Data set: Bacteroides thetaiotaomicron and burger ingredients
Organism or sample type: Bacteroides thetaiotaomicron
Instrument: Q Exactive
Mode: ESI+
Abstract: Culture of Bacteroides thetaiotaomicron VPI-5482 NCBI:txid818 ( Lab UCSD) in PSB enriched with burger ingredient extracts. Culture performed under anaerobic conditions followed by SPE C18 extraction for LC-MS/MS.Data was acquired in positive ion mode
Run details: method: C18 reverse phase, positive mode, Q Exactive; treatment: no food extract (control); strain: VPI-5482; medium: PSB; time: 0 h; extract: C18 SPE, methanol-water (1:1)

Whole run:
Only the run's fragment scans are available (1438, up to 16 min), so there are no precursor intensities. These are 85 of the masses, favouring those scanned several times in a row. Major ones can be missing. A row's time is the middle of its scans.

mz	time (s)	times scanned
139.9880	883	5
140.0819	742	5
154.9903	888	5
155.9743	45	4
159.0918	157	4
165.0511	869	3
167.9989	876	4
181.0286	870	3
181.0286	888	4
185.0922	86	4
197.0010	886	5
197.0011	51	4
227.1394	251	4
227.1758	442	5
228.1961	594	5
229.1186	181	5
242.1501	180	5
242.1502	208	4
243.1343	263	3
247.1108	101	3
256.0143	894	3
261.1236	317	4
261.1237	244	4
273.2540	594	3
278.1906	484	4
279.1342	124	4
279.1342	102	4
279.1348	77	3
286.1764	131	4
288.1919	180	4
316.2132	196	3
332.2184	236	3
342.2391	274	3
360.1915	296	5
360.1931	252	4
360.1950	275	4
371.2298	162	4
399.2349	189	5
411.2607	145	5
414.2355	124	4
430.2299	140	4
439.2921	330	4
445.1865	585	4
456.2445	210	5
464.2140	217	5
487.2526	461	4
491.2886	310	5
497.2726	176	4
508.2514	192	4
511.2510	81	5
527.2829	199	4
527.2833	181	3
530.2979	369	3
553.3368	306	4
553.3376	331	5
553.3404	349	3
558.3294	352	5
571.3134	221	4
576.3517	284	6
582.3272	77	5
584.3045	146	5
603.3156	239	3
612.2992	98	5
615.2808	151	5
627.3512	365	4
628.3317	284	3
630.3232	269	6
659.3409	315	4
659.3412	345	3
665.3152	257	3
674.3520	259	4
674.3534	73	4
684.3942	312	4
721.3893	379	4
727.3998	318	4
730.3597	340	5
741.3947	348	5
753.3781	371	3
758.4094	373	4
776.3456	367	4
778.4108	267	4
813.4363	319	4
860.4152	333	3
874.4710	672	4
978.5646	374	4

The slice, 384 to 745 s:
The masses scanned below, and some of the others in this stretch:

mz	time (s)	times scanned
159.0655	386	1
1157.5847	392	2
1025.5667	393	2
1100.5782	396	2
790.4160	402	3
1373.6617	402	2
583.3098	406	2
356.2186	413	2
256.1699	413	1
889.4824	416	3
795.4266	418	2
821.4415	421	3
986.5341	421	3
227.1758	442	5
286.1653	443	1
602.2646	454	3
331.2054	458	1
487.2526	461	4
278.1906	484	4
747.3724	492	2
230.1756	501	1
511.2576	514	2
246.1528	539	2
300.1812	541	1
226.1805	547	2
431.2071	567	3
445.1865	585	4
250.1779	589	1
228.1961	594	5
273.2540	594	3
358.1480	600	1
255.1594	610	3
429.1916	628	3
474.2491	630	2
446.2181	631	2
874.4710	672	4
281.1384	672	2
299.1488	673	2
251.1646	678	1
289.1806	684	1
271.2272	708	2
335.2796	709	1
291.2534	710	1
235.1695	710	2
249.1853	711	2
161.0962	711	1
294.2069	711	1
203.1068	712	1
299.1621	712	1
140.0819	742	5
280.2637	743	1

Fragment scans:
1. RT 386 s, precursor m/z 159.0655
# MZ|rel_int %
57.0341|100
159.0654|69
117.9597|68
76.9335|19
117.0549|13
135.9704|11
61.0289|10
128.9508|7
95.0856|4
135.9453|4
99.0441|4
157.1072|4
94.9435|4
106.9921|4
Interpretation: Ion formula C7H11O4+; adduct and structure open. Possibly formed in the source.
Assigned peaks: 57.0341 = C3H5O+ loss of C4H6O3 | 61.0289 = C2H5O2+ loss of C5H6O2 | 117.0549 = C5H9O3+ loss of C2H2O | 159.0654 = precursor

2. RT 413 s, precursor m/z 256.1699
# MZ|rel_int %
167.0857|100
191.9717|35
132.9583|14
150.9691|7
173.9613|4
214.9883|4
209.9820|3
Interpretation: Ion formula C17H22NO+; adduct and structure open. Likely class: Benzene and substituted derivatives.
Assigned peaks: 167.0857 = C13H11+ loss of C4H11NO

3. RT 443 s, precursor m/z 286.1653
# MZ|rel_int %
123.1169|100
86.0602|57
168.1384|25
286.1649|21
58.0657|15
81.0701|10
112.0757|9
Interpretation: C14H24NO5+; most likely C14H23NO5 as [M+H]+. No structure assigned.
Structure candidates for C14H23NO5 [M+H]+, most likely first: CC1(C)CC(OC(=O)CCC(=O)O)CC(C)(C)N1C=O (in silico) (21%) | none of these (79%)
Assigned peaks: 58.0657 = C3H8N+ | 81.0701 = C6H9+ | 86.0602 = C4H8NO+ | 112.0757 = C6H10NO+ loss of C8H14O4 | 123.1169 = C9H15+ loss of C5H9NO5 | 168.1384 = C10H18NO+ loss of C4H6O4 | 286.1649 = precursor

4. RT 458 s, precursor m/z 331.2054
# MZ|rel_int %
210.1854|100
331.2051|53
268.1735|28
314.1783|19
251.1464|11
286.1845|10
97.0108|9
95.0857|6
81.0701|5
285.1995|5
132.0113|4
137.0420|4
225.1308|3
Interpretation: Ion formula C16H31N2O3S+; adduct and structure open. Likely class: Carboxylic acids and derivatives.
Assigned peaks: 81.0701 = C6H9+ | 95.0857 = C7H11+ | 97.0108 = C5H5S+ | 132.0113 = C4H6NO2S+ loss of C12H25NO | 210.1854 = C13H24NO+ loss of C3H7NO2S | 251.1464 = C15H23OS+ | 268.1735 = C15H26NOS+ loss of CH5NO2 | 285.1995 = C15H29N2OS+ loss of CH2O2 | 286.1845 = C15H28NO2S+ loss of CH3NO | 314.1783 = C16H28NO3S+ loss of NH3 | 331.2051 = precursor

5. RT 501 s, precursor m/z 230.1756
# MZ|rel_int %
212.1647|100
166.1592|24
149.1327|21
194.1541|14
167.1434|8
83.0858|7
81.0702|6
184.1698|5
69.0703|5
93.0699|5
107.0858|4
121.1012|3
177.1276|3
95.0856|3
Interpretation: C12H24NO3+; most likely C12H23NO3 as [M+H]+. No structure assigned. Likely class: Fatty Acyls.
Structure candidates for C12H23NO3 [M+H]+, most likely first: 12-amino-12-oxododecanoic acid, NC(=O)CCCCCCCCCCC(=O)O (in silico) (21%) | none of these (79%)
Assigned peaks: 69.0703 = C5H9+ loss of C7H15NO3 | 81.0702 = C6H9+ loss of C6H15NO3 | 83.0858 = C6H11+ loss of C6H13NO3 | 93.0699 = C7H9+ | 107.0858 = C8H11+ | 149.1327 = C11H17+ | 166.1592 = C11H20N+ loss of CH2O2 + H2O | 167.1434 = C11H19O+ loss of CH5NO2 | 184.1698 = C11H22NO+ loss of CH2O2 | 194.1541 = C12H20NO+ loss of 2 H2O | 212.1647 = C12H22NO2+ loss of H2O

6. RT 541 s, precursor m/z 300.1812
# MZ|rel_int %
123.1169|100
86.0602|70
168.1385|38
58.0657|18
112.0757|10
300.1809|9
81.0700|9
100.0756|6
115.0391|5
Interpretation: Ion formula C15H26NO5+; adduct and structure open.
Assigned peaks: 58.0657 = C3H8N+ | 81.0700 = C6H9+ | 86.0602 = C4H8NO+ | 100.0756 = C5H10NO+ | 112.0757 = C6H10NO+ loss of C9H16O4 | 115.0391 = C5H7O3+ loss of C10H19NO2 | 123.1169 = C9H15+ loss of C6H11NO5 | 168.1385 = C10H18NO+ loss of C5H8O4 | 300.1809 = precursor

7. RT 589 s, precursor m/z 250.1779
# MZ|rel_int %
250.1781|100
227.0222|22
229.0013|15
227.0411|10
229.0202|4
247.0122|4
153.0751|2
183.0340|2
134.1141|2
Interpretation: Ion formula C13H25NNaO2+; adduct and structure open. Another ion of the same compound would help confirm this.

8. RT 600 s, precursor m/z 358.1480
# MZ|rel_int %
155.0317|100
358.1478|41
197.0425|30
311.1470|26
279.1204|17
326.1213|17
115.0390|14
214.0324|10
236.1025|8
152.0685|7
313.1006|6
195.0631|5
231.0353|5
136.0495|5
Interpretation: Neutral losses: CH4O to 326.1213. By mass alone: 115.0390 C5H7O3+.

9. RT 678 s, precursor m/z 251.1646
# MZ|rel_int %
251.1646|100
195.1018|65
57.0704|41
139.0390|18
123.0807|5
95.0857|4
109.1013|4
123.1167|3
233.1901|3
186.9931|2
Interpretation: Tentatively 3,5-Di-Tert-Butyl-4-Hydroxybenzoic Acid, CC(C)(C)c1cc(C(=O)O)cc(C(C)(C)C)c1O (C15H22O3, [M+H]+). Likely class: Benzene and substituted derivatives.
Structure candidates for C15H22O3 [M+H]+, most likely first: 3,5-Di-Tert-Butyl-4-Hydroxybenzoic Acid, CC(C)(C)c1cc(C(=O)O)cc(C(C)(C)C)c1O (69%) | none of these (31%)
Assigned peaks: 57.0704 = C4H9+ loss of C11H14O3 | 95.0857 = C7H11+ loss of C8H12O3 | 109.1013 = C8H13+ loss of C7H10O3 | 123.0807 = C8H11O+ loss of C7H12O2 | 139.0390 = C7H7O3+ loss of C8H16 | 195.1018 = C11H15O3+ loss of C4H8 | 251.1646 = precursor

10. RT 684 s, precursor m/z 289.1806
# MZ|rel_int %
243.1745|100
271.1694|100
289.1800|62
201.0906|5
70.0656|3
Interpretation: C18H25O3+; most likely C18H24O3 as [M+H]+. No structure assigned.
Assigned peaks: 201.0906 = C13H13O2+ loss of C5H12O | 243.1745 = C17H23O+ loss of CH2O2 | 271.1694 = C18H23O2+ loss of H2O | 289.1800 = precursor

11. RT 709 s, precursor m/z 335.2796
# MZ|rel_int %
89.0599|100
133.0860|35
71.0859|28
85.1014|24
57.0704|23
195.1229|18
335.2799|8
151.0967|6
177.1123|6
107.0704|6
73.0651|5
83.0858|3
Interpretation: Ion formula C18H39O5+; adduct and structure open. Likely class: Organooxygen compounds.
Assigned peaks: 57.0704 = C4H9+ | 71.0859 = C5H11+ | 73.0651 = C4H9O+ | 85.1014 = C6H13+ | 107.0704 = C4H11O3+ | 151.0967 = C6H15O4+ loss of C12H24O | 195.1229 = C8H19O5+ loss of C10H20 | 335.2799 = precursor

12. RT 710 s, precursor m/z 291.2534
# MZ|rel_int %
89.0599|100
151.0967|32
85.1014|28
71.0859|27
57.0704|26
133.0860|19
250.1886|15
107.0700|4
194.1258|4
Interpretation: Ion formula C16H35O4+; adduct and structure open. Likely class: Organooxygen compounds.
Assigned peaks: 57.0704 = C4H9+ | 71.0859 = C5H11+ | 85.1014 = C6H13+ | 107.0700 = C4H11O3+ loss of C12H24O | 151.0967 = C6H15O4+ loss of C10H20

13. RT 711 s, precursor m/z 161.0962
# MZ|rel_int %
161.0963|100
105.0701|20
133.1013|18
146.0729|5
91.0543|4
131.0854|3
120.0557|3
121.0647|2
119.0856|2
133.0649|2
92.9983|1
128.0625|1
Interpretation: Ion formula C11H13O+; adduct and structure open.
Assigned peaks: 91.0543 = C7H7+ loss of C4H6O | 105.0701 = C8H9+ loss of C3H4O | 119.0856 = C9H11+ loss of C2H2O | 121.0647 = C8H9O+ loss of C3H4 | 131.0854 = C10H11+ loss of CH2O | 133.0649 = C9H9O+ loss of C2H4 | 133.1013 = C10H13+ loss of CO | 146.0729 = C10H10O+• | 161.0963 = precursor

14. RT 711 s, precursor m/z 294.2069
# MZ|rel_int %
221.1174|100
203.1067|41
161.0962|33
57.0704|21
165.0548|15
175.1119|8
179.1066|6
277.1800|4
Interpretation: Ion formula C17H28NO3+; adduct and structure open. Likely class: Benzene and substituted derivatives.
Assigned peaks: 57.0704 = C4H9+ | 161.0962 = C11H13O+ loss of C6H15NO2 | 165.0548 = C9H9O3+ loss of C8H19N | 175.1119 = C12H15O+ loss of C5H13NO2 | 179.1066 = C11H15O2+ loss of C6H13NO | 221.1174 = C13H17O3+ loss of C4H11N

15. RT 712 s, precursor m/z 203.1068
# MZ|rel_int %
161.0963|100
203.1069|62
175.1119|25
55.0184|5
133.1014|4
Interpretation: Ion formula C13H15O2+; adduct and structure open.
Assigned peaks: 55.0184 = C3H3O+ loss of C10H12O | 133.1014 = C10H13+ loss of C3H2O2 | 161.0963 = C11H13O+ loss of C2H2O | 175.1119 = C12H15O+ loss of CO | 203.1069 = precursor

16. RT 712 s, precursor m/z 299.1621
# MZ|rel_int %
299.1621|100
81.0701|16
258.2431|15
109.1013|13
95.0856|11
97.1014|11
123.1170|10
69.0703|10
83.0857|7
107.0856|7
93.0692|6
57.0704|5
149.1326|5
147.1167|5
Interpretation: Ion formula C17H24NaO3+; adduct and structure open. Another ion of the same compound would help confirm this.
Assigned peaks: 57.0704 = C4H9+ | 69.0703 = C5H9+ | 81.0701 = C6H9+ | 83.0857 = C6H11+ | 93.0692 = C7H9+ | 95.0856 = C7H11+ | 97.1014 = C7H13+ | 107.0856 = C8H11+ loss of C9H13NaO3 | 109.1013 = C8H13+ loss of C9H11NaO3 | 123.1170 = C9H15+ loss of C8H9NaO3 | 147.1167 = C11H15+ loss of C6H9NaO3 | 149.1326 = C11H17+ loss of C6H7NaO3 | 299.1621 = precursor

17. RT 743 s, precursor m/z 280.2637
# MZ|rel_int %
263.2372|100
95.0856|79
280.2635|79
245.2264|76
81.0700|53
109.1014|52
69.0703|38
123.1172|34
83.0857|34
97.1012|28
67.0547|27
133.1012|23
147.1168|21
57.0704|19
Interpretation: A weak lead: FA 18:2 amide, C18H33NO, [M+H]+.
Assigned peaks: 57.0704 = C4H9+ | 67.0547 = C5H7+ | 69.0703 = C5H9+ | 81.0700 = C6H9+ loss of C12H25NO | 83.0857 = C6H11+ loss of C12H23NO | 95.0856 = C7H11+ loss of C11H23NO | 97.1012 = C7H13+ loss of C11H21NO | 109.1014 = C8H13+ loss of C10H21NO | 123.1172 = C9H15+ loss of C9H19NO | 133.1012 = C10H13+ | 147.1168 = C11H15+ | 245.2264 = C18H29+ loss of H2O + NH3 | 263.2372 = C18H31O+ loss of NH3 | 280.2635 = precursor

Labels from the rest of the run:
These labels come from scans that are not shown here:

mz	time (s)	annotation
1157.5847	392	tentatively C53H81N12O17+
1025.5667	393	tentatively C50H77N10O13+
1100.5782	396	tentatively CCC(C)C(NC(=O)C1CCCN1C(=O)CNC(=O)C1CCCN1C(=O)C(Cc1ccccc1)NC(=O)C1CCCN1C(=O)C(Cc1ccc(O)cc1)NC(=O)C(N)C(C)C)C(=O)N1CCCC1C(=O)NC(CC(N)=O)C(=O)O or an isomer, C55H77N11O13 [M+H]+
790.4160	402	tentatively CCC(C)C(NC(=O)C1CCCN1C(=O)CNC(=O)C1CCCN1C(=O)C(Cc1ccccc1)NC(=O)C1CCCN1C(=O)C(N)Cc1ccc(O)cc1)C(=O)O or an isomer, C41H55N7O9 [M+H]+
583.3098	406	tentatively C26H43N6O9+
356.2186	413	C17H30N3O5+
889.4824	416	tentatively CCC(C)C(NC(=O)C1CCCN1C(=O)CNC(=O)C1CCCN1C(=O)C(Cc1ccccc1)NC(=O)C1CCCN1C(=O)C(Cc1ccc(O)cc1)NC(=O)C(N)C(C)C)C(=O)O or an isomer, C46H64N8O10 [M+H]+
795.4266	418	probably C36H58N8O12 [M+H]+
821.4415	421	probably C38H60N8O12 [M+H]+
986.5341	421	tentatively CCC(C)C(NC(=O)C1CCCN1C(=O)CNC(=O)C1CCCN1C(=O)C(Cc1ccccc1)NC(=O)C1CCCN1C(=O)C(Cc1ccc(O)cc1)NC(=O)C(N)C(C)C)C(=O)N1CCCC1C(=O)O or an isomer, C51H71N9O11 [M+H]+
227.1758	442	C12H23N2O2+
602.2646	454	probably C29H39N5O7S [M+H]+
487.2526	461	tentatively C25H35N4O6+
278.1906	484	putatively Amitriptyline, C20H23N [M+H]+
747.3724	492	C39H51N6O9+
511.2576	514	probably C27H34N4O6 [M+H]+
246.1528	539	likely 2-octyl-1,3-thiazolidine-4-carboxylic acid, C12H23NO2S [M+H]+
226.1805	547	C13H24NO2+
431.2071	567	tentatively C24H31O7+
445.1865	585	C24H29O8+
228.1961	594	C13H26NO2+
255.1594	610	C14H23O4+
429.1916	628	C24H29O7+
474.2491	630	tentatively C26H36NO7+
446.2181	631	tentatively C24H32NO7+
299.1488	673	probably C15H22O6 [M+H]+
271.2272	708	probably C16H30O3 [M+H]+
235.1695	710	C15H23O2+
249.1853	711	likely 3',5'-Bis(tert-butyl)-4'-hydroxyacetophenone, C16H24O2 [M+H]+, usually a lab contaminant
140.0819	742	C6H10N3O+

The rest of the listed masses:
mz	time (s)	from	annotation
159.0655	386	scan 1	probably C7H11O4+
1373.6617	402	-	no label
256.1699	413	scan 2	C17H22NO+
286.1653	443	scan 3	probably C14H23NO5 [M+H]+
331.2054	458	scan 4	C16H31N2O3S+
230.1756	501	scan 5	probably C12H23NO3 [M+H]+
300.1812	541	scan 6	C15H26NO5+
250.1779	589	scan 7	probably C13H25NNaO2+
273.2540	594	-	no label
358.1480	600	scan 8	no label
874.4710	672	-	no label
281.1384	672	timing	probably [M+H-H2O]+ of the molecule that gives 299.1488 (C15H22O6)
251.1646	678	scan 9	tentatively 3,5-Di-Tert-Butyl-4-Hydroxybenzoic Acid, C15H22O3 [M+H]+, usually a lab contaminant
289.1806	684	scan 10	probably C18H24O3 [M+H]+
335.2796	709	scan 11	C18H39O5+
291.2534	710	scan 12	C16H35O4+
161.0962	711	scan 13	C11H13O+
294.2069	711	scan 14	C17H28NO3+
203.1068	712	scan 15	C13H15O2+
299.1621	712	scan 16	probably C17H24NaO3+
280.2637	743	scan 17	tentatively FA 18:2 amide, C18H33NO [M+H]+

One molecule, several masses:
- At 673 s, 2 masses probably come from one molecule, C15H22O6: 299.1488 [M+H]+ and 281.1384 [M+H-H2O]+.